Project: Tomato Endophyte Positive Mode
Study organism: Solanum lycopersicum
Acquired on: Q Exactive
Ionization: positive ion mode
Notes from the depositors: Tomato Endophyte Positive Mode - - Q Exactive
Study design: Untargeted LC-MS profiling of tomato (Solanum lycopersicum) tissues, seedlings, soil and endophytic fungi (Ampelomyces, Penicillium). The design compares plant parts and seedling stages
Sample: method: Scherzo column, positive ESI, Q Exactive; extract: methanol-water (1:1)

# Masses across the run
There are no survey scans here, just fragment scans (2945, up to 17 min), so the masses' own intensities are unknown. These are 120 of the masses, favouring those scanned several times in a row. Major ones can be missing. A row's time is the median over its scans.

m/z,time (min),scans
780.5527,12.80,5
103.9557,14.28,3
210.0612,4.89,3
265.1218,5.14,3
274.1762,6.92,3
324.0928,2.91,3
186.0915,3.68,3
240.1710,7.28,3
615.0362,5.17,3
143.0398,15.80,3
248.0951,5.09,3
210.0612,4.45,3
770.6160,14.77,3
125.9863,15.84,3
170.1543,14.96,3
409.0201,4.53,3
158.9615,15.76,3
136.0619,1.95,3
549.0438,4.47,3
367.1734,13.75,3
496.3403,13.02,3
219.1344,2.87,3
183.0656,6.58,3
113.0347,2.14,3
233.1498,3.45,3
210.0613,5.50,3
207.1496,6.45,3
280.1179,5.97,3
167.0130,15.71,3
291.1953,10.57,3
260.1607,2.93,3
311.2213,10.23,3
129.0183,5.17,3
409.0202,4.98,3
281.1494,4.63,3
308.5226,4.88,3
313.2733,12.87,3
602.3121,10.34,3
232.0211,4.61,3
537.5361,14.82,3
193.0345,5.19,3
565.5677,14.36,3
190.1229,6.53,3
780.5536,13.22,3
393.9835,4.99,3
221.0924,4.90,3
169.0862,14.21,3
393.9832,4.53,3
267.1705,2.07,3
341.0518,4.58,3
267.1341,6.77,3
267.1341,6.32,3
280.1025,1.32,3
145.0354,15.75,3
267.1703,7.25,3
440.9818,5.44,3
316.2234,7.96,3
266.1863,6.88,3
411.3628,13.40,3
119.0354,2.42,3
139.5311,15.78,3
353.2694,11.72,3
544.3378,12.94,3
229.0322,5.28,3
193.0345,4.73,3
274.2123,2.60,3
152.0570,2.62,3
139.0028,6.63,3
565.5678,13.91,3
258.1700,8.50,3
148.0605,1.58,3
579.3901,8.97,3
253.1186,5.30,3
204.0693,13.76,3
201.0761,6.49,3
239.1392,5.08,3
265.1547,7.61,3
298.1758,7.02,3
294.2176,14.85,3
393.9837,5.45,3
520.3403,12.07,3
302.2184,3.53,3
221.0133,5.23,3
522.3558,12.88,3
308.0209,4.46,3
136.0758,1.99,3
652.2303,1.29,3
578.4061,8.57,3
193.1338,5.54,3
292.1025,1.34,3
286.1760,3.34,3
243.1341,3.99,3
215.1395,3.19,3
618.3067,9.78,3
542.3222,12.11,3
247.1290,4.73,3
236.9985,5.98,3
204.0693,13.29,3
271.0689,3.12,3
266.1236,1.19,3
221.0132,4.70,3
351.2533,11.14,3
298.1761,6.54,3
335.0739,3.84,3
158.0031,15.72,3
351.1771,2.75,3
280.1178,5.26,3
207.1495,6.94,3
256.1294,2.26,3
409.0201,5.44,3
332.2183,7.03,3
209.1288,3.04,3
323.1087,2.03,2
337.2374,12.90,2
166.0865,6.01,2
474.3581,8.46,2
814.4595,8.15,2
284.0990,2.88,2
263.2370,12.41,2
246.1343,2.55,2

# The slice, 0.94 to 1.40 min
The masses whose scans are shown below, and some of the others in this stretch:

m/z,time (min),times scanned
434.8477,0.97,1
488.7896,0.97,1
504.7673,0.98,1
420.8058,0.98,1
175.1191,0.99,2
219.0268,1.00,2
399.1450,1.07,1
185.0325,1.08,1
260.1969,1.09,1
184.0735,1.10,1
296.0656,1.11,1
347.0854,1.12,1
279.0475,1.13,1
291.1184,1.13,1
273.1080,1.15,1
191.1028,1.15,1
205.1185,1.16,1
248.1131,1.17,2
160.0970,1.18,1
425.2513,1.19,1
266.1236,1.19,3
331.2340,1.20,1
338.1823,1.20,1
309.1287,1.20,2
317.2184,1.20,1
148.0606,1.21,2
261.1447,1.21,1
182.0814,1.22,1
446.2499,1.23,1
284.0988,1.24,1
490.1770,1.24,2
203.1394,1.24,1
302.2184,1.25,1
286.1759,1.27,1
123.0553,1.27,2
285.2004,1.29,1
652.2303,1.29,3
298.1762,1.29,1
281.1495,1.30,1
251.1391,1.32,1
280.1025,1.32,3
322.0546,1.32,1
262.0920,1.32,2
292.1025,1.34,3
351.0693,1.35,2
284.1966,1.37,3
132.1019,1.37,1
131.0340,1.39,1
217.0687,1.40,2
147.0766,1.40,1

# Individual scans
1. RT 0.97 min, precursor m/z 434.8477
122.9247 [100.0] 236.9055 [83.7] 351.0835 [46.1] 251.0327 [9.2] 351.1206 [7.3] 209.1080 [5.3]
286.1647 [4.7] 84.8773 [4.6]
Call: Reads as inorganic or metal-containing ion. This scan alone may not settle the call.

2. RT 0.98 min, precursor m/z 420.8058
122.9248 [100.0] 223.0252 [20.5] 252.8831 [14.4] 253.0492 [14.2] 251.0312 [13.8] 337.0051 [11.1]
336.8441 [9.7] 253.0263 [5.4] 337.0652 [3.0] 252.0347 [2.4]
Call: Reads as inorganic or metal-containing ion.

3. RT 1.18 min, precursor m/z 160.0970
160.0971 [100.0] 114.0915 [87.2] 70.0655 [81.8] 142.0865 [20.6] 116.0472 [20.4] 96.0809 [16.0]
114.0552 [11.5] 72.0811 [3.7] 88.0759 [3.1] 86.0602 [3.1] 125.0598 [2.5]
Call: C7H14NO3+; most likely C7H13NO3 as [M+H]+. No structure assigned. Likely class: Carboxylic acids and derivatives.
Chance of each structure for C7H13NO3 [M+H]+:
- Medicanine, O=C(O)C1CCN1CCCO 0.49
- 1-(2-hydroxyethyl)pyrrolidine-2-carboxylic acid, O=C(O)C1CCCN1CCO 0.06
- other 0.45
Annotated peaks:
- 160.0971: precursor
- 142.0865: C7H12NO2+
- 114.0915: C6H12NO+
- 114.0552: C5H8NO2+
- 96.0809: C6H10N+
- 72.0811: C4H10N+
- 70.0655: C4H8N+

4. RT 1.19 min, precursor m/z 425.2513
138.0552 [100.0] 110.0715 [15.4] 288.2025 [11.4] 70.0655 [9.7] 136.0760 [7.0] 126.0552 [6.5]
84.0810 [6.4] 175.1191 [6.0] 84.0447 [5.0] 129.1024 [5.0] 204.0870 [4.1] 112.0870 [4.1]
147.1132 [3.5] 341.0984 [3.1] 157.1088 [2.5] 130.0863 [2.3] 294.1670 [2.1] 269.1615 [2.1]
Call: Low-mass fragments fit 138.0552 C7H8NO2+, 136.0760 C8H10NO+, 126.0552 C6H8NO2+, 110.0715 C5H8N3+, 84.0810 C5H10N+, 84.0447 C4H6NO+, 70.0655 C4H8N+. Possible markers: 110.0715 (histidine immonium).

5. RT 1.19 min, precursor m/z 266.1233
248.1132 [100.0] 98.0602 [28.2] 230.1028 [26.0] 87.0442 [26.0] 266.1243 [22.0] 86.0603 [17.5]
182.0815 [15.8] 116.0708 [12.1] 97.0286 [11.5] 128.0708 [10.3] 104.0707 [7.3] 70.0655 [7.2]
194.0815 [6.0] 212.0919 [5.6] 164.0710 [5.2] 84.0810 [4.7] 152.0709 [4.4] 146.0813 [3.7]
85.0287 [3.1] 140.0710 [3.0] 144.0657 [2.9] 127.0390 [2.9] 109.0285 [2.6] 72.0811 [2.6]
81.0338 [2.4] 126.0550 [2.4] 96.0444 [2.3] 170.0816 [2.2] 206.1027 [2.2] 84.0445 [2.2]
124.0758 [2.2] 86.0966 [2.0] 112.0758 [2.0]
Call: The ion is C10H20NO7+. Likely class: Carboxylic acids and derivatives.
Annotated peaks:
- 266.1243: precursor
- 248.1132: C10H18NO6+
- 230.1028: C10H16NO5+
- 212.0919: C10H14NO4+
- 194.0815: C10H12NO3+
- 182.0815: C9H12NO3+
- 164.0710: C9H10NO2+
- 152.0709: C8H10NO2+
- 128.0708: C6H10NO2+
- 116.0708: C5H10NO2+
- 104.0707: C4H10NO2+
- 98.0602: C5H8NO+
- 97.0286: C5H5O2+
- 87.0442: C4H7O2+
- 86.0603: C4H8NO+
- 84.0810: C5H10N+
- 70.0655: C4H8N+

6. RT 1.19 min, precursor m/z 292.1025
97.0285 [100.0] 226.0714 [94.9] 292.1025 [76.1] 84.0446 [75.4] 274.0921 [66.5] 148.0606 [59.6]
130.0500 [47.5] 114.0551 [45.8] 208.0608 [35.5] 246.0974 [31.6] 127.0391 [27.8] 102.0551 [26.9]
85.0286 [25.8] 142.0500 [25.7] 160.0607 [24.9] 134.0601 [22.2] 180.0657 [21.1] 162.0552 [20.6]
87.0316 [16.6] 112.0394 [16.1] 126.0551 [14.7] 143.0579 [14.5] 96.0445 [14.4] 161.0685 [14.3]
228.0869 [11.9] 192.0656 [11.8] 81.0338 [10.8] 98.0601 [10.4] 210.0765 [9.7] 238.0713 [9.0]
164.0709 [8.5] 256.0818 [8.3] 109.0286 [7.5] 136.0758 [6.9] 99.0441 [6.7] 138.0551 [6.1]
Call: The ion is C11H18NO8+. Likely class: Carboxylic acids and derivatives.
Annotated peaks:
- 292.1025: precursor
- 274.0921: C11H16NO7+
- 256.0818: C11H14NO6+
- 246.0974: C10H16NO6+
- 238.0713: C11H12NO5+
- 228.0869: C10H14NO5+
- 226.0714: C10H12NO5+
- 210.0765: C10H12NO4+
- 208.0608: C10H10NO4+
- 192.0656: C10H10NO3+
- 180.0657: C9H10NO3+
- 164.0709: C9H10NO2+
- 162.0552: C9H8NO2+
- 160.0607: C6H10NO4+
- 148.0606: C5H10NO4+
- 142.0500: C6H8NO3+
- 138.0551: C7H8NO2+
- 136.0758: C8H10NO+
- 134.0601: C8H8NO+
- 130.0500: C5H8NO3+
- 127.0391: C6H7O3+
- 126.0551: C6H8NO2+
- 114.0551: C5H8NO2+
- 112.0394: C5H6NO2+
- 109.0286: C6H5O2+
- 102.0551: C4H8NO2+
- 99.0441: C5H7O2+
- 98.0601: C5H8NO+
- 97.0285: C5H5O2+
- 96.0445: C5H6NO+
- 85.0286: C4H5O2+
- 84.0446: C4H6NO+
- 81.0338: C5H5O+

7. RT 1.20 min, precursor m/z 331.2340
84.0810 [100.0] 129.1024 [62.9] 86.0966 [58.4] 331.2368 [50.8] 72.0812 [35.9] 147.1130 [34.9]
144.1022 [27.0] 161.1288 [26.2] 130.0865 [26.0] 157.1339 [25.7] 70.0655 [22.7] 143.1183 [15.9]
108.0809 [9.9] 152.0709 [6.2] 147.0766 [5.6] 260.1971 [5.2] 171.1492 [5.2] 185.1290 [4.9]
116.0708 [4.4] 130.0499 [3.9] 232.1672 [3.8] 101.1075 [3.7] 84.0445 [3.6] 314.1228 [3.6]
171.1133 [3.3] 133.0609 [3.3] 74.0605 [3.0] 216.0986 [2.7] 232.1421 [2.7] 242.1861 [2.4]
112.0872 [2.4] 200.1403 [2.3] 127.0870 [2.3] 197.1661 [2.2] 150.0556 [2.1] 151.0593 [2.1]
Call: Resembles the [M+H]+ spectrum of isoleucylisoleucyllysine (CCC(C)C(N)C(=O)NC(C(=O)NC(CCCCN)C(=O)O)C(C)CC, m/z 373.2809); the precursor differs by -C3H6. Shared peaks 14, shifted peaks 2. Likely C15H30N4O4, observed as [M+H]+. The formula is firmer than the structure.
Annotated peaks:
- 331.2368: precursor
- 260.1971: C12H26N3O3+
- 242.1861: C12H24N3O2+
- 200.1403: C9H18N3O2+
- 185.1290: C9H17N2O2+
- 157.1339: C8H17N2O+
- 147.1130: C6H15N2O2+
- 130.0865: C6H12NO2+
- 130.0499: C5H8NO3+
- 129.1024: C6H13N2O+
- 116.0708: C5H10NO2+
- 101.1075: C5H13N2+
- 86.0966: C5H12N+
- 84.0810: C5H10N+
- 84.0445: C4H6NO+
- 74.0605: C3H8NO+
- 72.0812: C4H10N+
- 70.0655: C4H8N+

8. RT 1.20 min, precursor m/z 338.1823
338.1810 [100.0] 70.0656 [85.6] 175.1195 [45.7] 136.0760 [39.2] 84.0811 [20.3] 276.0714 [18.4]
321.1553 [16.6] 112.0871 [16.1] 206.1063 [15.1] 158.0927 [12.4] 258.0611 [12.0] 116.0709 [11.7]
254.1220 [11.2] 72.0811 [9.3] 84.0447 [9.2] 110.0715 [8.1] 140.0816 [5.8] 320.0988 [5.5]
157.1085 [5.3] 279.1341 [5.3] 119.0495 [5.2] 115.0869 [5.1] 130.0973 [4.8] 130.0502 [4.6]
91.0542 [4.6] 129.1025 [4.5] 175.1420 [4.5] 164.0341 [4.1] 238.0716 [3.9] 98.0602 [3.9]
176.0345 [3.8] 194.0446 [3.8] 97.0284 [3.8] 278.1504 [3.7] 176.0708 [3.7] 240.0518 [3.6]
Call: C15H24N5O4+; most likely C15H23N5O4 as [M+H]+. No structure assigned. Likely class: Carboxylic acids and derivatives.
Chance of each structure for C15H23N5O4 [M+H]+:
- Kyotorphin, N=C(N)NCCCC(NC(=O)C(N)Cc1ccc(O)cc1)C(=O)O 0.47
- Arginyltyrosine, N=C(N)NCCCC(N)C(=O)NC(Cc1ccc(O)cc1)C(=O)O 0.26
- other 0.27
Annotated peaks:
- 338.1810: precursor
- 321.1553: C15H21N4O4+
- 279.1341: C14H19N2O4+
- 278.1504: C14H20N3O3+
- 206.1063: C11H14N2O2+•
- 194.0446: C9H8NO4+
- 176.0708: C10H10NO2+
- 176.0345: C9H6NO3+
- 175.1195: C6H15N4O2+
- 164.0341: C8H6NO3+
- 158.0927: C6H12N3O2+
- 157.1085: C6H13N4O+
- 140.0816: C6H10N3O+
- 136.0760: C8H10NO+
- 130.0973: C5H12N3O+
- 130.0502: C5H8NO3+
- 129.1025: C6H13N2O+
- 119.0495: C8H7O+
- 116.0709: C5H10NO2+
- 115.0869: C5H11N2O+
- 112.0871: C5H10N3+
- 110.0715: C5H8N3+
- 98.0602: C5H8NO+
- 97.0284: C5H5O2+
- 91.0542: C7H7+
- 84.0811: C5H10N+
- 84.0447: C4H6NO+
- 72.0811: C4H10N+
- 70.0656: C4H8N+

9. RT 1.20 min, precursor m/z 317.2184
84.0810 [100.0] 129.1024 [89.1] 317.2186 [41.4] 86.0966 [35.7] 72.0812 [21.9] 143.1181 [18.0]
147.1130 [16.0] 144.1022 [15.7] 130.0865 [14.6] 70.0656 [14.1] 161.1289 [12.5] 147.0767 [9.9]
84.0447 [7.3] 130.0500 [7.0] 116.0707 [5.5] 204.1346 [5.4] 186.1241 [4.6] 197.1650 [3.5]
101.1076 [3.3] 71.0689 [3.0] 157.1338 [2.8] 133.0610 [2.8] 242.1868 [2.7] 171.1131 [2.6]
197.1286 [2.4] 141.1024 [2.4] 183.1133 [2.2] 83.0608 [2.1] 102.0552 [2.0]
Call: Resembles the [M+H]+ spectrum of Lysyl-Isoleucine (CCC(C)C(NC(=O)C(N)CCCCN)C(=O)O, m/z 260.1969); the precursor differs by +C2H3NO. 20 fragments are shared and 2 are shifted. Formula C14H28N4O4, [M+H]+. The link is tentative.
Annotated peaks:
- 317.2186: precursor
- 242.1868: C12H24N3O2+
- 204.1346: C8H18N3O3+
- 197.1650: C11H21N2O+
- 186.1241: C8H16N3O2+
- 171.1131: C8H15N2O2+
- 147.1130: C6H15N2O2+
- 147.0767: C5H11N2O3+
- 144.1022: C7H14NO2+
- 143.1181: C7H15N2O+
- 141.1024: C7H13N2O+
- 130.0865: C6H12NO2+
- 130.0500: C5H8NO3+
- 129.1024: C6H13N2O+
- 116.0707: C5H10NO2+
- 102.0552: C4H8NO2+
- 101.1076: C5H13N2+
- 86.0966: C5H12N+
- 84.0810: C5H10N+
- 84.0447: C4H6NO+
- 72.0812: C4H10N+
- 70.0656: C4H8N+

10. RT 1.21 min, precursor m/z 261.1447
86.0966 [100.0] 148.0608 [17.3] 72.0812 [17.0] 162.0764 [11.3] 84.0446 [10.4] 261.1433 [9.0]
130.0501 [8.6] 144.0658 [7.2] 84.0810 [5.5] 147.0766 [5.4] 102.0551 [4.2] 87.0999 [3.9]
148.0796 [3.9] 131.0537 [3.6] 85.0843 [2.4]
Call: [M+H]+ of Leu-Glu (C11H20N2O5); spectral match. CC(C)CC(N)C(=O)NC(CCC(=O)O)C(=O)O Isomers are not excluded. Class: Organic acids and derivatives / Carboxylic acids and derivatives.
Annotated peaks:
- 261.1433: precursor
- 162.0764: C6H12NO4+
- 148.0608: C5H10NO4+
- 147.0766: C5H11N2O3+
- 130.0501: C5H8NO3+
- 102.0551: C4H8NO2+
- 86.0966: C5H12N+
- 84.0810: C5H10N+
- 84.0446: C4H6NO+
- 72.0812: C4H10N+

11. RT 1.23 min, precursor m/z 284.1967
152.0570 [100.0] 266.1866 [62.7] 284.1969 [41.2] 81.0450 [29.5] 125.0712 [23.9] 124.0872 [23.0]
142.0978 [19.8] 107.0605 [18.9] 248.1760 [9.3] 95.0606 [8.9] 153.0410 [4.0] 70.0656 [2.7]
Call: C14H26N3O3+; most likely C14H25N3O3 as [M+H]+. No structure assigned. This scan alone may not settle the call.
Annotated peaks:
- 284.1969: precursor
- 266.1866: C14H24N3O2+
- 248.1760: C14H22N3O+
- 142.0978: C6H12N3O+
- 125.0712: C6H9N2O+
- 124.0872: C6H10N3+
- 107.0605: C6H7N2+
- 95.0606: C5H7N2+
- 81.0450: C4H5N2+

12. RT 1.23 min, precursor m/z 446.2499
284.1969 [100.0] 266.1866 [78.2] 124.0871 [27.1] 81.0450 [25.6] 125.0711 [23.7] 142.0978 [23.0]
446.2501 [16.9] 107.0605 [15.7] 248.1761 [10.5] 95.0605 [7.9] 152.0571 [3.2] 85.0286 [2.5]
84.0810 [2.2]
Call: C20H36N3O8+; most likely C20H35N3O8 as [M+H]+. No structure assigned.
Annotated peaks:
- 446.2501: precursor
- 284.1969: C14H26N3O3+
- 266.1866: C14H24N3O2+
- 248.1761: C14H22N3O+
- 142.0978: C6H12N3O+
- 125.0711: C6H9N2O+
- 124.0871: C6H10N3+
- 107.0605: C6H7N2+
- 95.0605: C5H7N2+
- 81.0450: C4H5N2+

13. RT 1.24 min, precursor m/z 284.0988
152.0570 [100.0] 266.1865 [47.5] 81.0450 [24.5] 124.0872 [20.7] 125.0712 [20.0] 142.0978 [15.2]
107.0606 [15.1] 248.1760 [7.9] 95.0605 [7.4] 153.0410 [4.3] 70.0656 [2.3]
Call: Tentatively Guanosine, Nc1nc2c(ncn2C2OC(CO)C(O)C2O)c(=O)[nH]1 or a related isomer (C10H13N5O5, [M+H]+).
Chance of each structure for C10H13N5O5 [M+H]+:
- Guanosine, Nc1nc2c(ncn2C2OC(CO)C(O)C2O)c(=O)[nH]1 0.21
- Nc1nc2c(ncn2C2(O)COC(CO)C2O)c(=O)[nH]1 0.03
- other 0.76
Annotated peaks:
- 153.0410: C5H5N4O2+
- 152.0570: C5H6N5O+
- 142.0978: C6H12N3O+
- 125.0712: C6H9N2O+
- 124.0872: C6H10N3+
- 107.0606: C6H7N2+
- 95.0605: C5H7N2+
- 81.0450: C4H5N2+

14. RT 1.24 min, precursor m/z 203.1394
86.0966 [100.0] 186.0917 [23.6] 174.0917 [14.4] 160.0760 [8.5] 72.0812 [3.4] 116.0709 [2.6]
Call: C9H19N2O3+; most likely C9H18N2O3 as [M+H]+. No structure assigned. Likely class: Carboxylic acids and derivatives.
Chance of each structure for C9H18N2O3 [M+H]+:
- Ala-Ile, CCC(C)C(NC(=O)C(C)N)C(=O)O 0.08
- Ala-Leu, CC(C)CC(NC(=O)C(C)N)C(=O)O 0.03
- other 0.89
Annotated peaks:
- 86.0966: C5H12N+

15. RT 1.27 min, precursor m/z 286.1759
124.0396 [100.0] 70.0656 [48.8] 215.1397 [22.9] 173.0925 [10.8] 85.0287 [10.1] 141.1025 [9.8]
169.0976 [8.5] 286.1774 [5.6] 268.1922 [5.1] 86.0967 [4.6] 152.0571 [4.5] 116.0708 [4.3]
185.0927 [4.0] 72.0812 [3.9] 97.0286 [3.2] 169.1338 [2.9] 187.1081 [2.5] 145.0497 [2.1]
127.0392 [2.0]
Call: Low-mass fragments fit 173.0925 C7H13N2O3+, 169.0976 C8H13N2O2+, 141.1025 C7H13N2O+, 124.0396 C6H6NO2+, 85.0287 C4H5O2+, 70.0656 C4H8N+. Possible markers: 70.0656 (proline immonium).

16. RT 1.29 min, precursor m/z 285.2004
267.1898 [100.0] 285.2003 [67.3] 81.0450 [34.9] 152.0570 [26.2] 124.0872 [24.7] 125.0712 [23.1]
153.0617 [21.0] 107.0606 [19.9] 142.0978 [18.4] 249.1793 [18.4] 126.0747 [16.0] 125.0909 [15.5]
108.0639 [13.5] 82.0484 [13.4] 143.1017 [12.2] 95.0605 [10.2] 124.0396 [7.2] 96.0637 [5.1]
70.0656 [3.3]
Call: Ion formula probably C14H26N3O3+. What was isolated is the M+1 isotope of that ion.

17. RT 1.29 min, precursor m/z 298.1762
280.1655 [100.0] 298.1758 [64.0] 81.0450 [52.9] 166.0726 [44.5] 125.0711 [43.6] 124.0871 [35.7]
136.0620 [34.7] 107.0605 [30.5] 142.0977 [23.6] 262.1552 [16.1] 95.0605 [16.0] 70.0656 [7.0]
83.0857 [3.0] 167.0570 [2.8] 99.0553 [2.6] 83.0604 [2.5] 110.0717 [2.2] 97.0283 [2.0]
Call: C14H24N3O4+; most likely C14H23N3O4 as [M+H]+. No structure assigned.
Chance of each structure for C14H23N3O4 [M+H]+:
- O=C(O)CCCCCCC(=O)NC(CO)Cc1cnc[nH]1 (in silico) 0.17
- other 0.83
Annotated peaks:
- 298.1758: precursor
- 280.1655: C14H22N3O3+
- 262.1552: C14H20N3O2+
- 142.0977: C6H12N3O+
- 125.0711: C6H9N2O+
- 124.0871: C6H10N3+
- 107.0605: C6H7N2+
- 95.0605: C5H7N2+
- 81.0450: C4H5N2+
- 70.0656: C4H8N+

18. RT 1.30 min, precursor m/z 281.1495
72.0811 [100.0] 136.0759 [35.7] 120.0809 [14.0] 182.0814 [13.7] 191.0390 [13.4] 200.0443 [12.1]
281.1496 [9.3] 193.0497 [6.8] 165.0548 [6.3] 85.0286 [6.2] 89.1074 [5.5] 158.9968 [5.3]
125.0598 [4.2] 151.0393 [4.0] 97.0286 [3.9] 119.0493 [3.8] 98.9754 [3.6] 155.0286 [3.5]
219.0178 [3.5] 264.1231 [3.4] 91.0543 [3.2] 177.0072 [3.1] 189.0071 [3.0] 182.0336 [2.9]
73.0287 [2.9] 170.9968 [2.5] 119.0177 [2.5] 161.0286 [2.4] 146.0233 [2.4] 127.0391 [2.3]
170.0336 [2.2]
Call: [M+H]+ of C14H20N2O4; probably Val-Tyr, CC(C)C(N)C(=O)NC(Cc1ccc(O)cc1)C(=O)O or a near isomer. Likely class: Carboxylic acids and derivatives.
Annotated peaks:
- 281.1496: precursor
- 193.0497: C10H9O4+
- 182.0814: C9H12NO3+
- 165.0548: C9H9O3+
- 136.0759: C8H10NO+
- 125.0598: C7H9O2+
- 120.0809: C8H10N+
- 89.1074: C4H13N2+
- 85.0286: C4H5O2+
- 72.0811: C4H10N+

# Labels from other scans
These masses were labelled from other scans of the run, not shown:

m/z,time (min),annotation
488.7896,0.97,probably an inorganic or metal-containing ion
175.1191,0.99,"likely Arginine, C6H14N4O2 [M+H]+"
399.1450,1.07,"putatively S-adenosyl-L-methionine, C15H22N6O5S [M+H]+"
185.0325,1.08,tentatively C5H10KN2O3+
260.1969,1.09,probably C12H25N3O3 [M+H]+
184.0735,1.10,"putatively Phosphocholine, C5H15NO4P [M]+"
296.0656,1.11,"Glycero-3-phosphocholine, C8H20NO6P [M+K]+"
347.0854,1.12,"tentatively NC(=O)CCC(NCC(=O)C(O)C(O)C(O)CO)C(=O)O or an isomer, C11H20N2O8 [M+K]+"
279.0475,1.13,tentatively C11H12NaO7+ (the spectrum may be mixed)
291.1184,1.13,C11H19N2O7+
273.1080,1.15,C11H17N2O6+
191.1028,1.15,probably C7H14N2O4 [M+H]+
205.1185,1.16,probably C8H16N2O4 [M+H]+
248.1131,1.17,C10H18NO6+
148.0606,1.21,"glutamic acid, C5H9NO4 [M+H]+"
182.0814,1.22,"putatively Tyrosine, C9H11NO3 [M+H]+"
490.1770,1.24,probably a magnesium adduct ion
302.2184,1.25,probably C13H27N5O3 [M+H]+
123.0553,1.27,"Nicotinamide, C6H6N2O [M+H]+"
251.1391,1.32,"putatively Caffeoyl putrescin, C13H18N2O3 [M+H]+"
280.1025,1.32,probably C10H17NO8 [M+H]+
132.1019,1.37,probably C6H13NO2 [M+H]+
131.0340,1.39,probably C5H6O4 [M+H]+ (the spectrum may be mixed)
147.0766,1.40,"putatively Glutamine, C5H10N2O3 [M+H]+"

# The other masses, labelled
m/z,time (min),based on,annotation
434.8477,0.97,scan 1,probably an inorganic or metal-containing ion
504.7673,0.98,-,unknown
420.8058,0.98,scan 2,probably an inorganic or metal-containing ion
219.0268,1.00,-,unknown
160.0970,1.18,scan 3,probably C7H13NO3 [M+H]+
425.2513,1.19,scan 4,unknown
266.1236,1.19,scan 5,C10H20NO7+
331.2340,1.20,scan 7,probably C15H30N4O4 [M+H]+
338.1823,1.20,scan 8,probably C15H23N5O4 [M+H]+
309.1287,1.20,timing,probably [M+H]+ of the molecule that gives 347.0854 (tentatively NC(=O)CCC(NCC(=O)C(O)C(O)C(O)CO)C(=O)O or an isomer)
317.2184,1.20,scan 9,probably C14H28N4O4 [M+H]+
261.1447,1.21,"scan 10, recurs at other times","putatively Leu-Glu or an isomer, C11H20N2O5 [M+H]+ (perhaps background, or a peak's tail)"
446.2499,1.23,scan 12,probably C20H35N3O8 [M+H]+
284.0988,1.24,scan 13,"tentatively Guanosine or an isomer, C10H13N5O5 [M+H]+"
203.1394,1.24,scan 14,probably C9H18N2O3 [M+H]+
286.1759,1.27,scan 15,unknown
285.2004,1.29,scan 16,perhaps an isotope peak of C14H26N3O3+
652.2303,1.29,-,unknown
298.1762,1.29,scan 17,probably C14H23N3O4 [M+H]+
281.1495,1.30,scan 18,"likely Val-Tyr or an isomer, C14H20N2O4 [M+H]+"
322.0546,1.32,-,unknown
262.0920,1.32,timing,probably [M+H-H2O]+ of the molecule that gives 280.1025 (C10H17NO8)
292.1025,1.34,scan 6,C11H18NO8+
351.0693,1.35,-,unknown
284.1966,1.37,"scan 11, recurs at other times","probably C14H25N3O3 [M+H]+ (perhaps background, or a peak's tail)"
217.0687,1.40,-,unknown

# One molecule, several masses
- At 1.12 min, 2 masses probably come from one molecule, tentatively NC(=O)CCC(NCC(=O)C(O)C(O)C(O)CO)C(=O)O or an isomer (C11H20N2O8): 347.0854 [M+K]+ and 309.1287 [M+H]+.
- At 1.32 min, 2 masses probably come from one molecule, C10H17NO8: 280.1025 [M+H]+ and 262.0920 [M+H-H2O]+.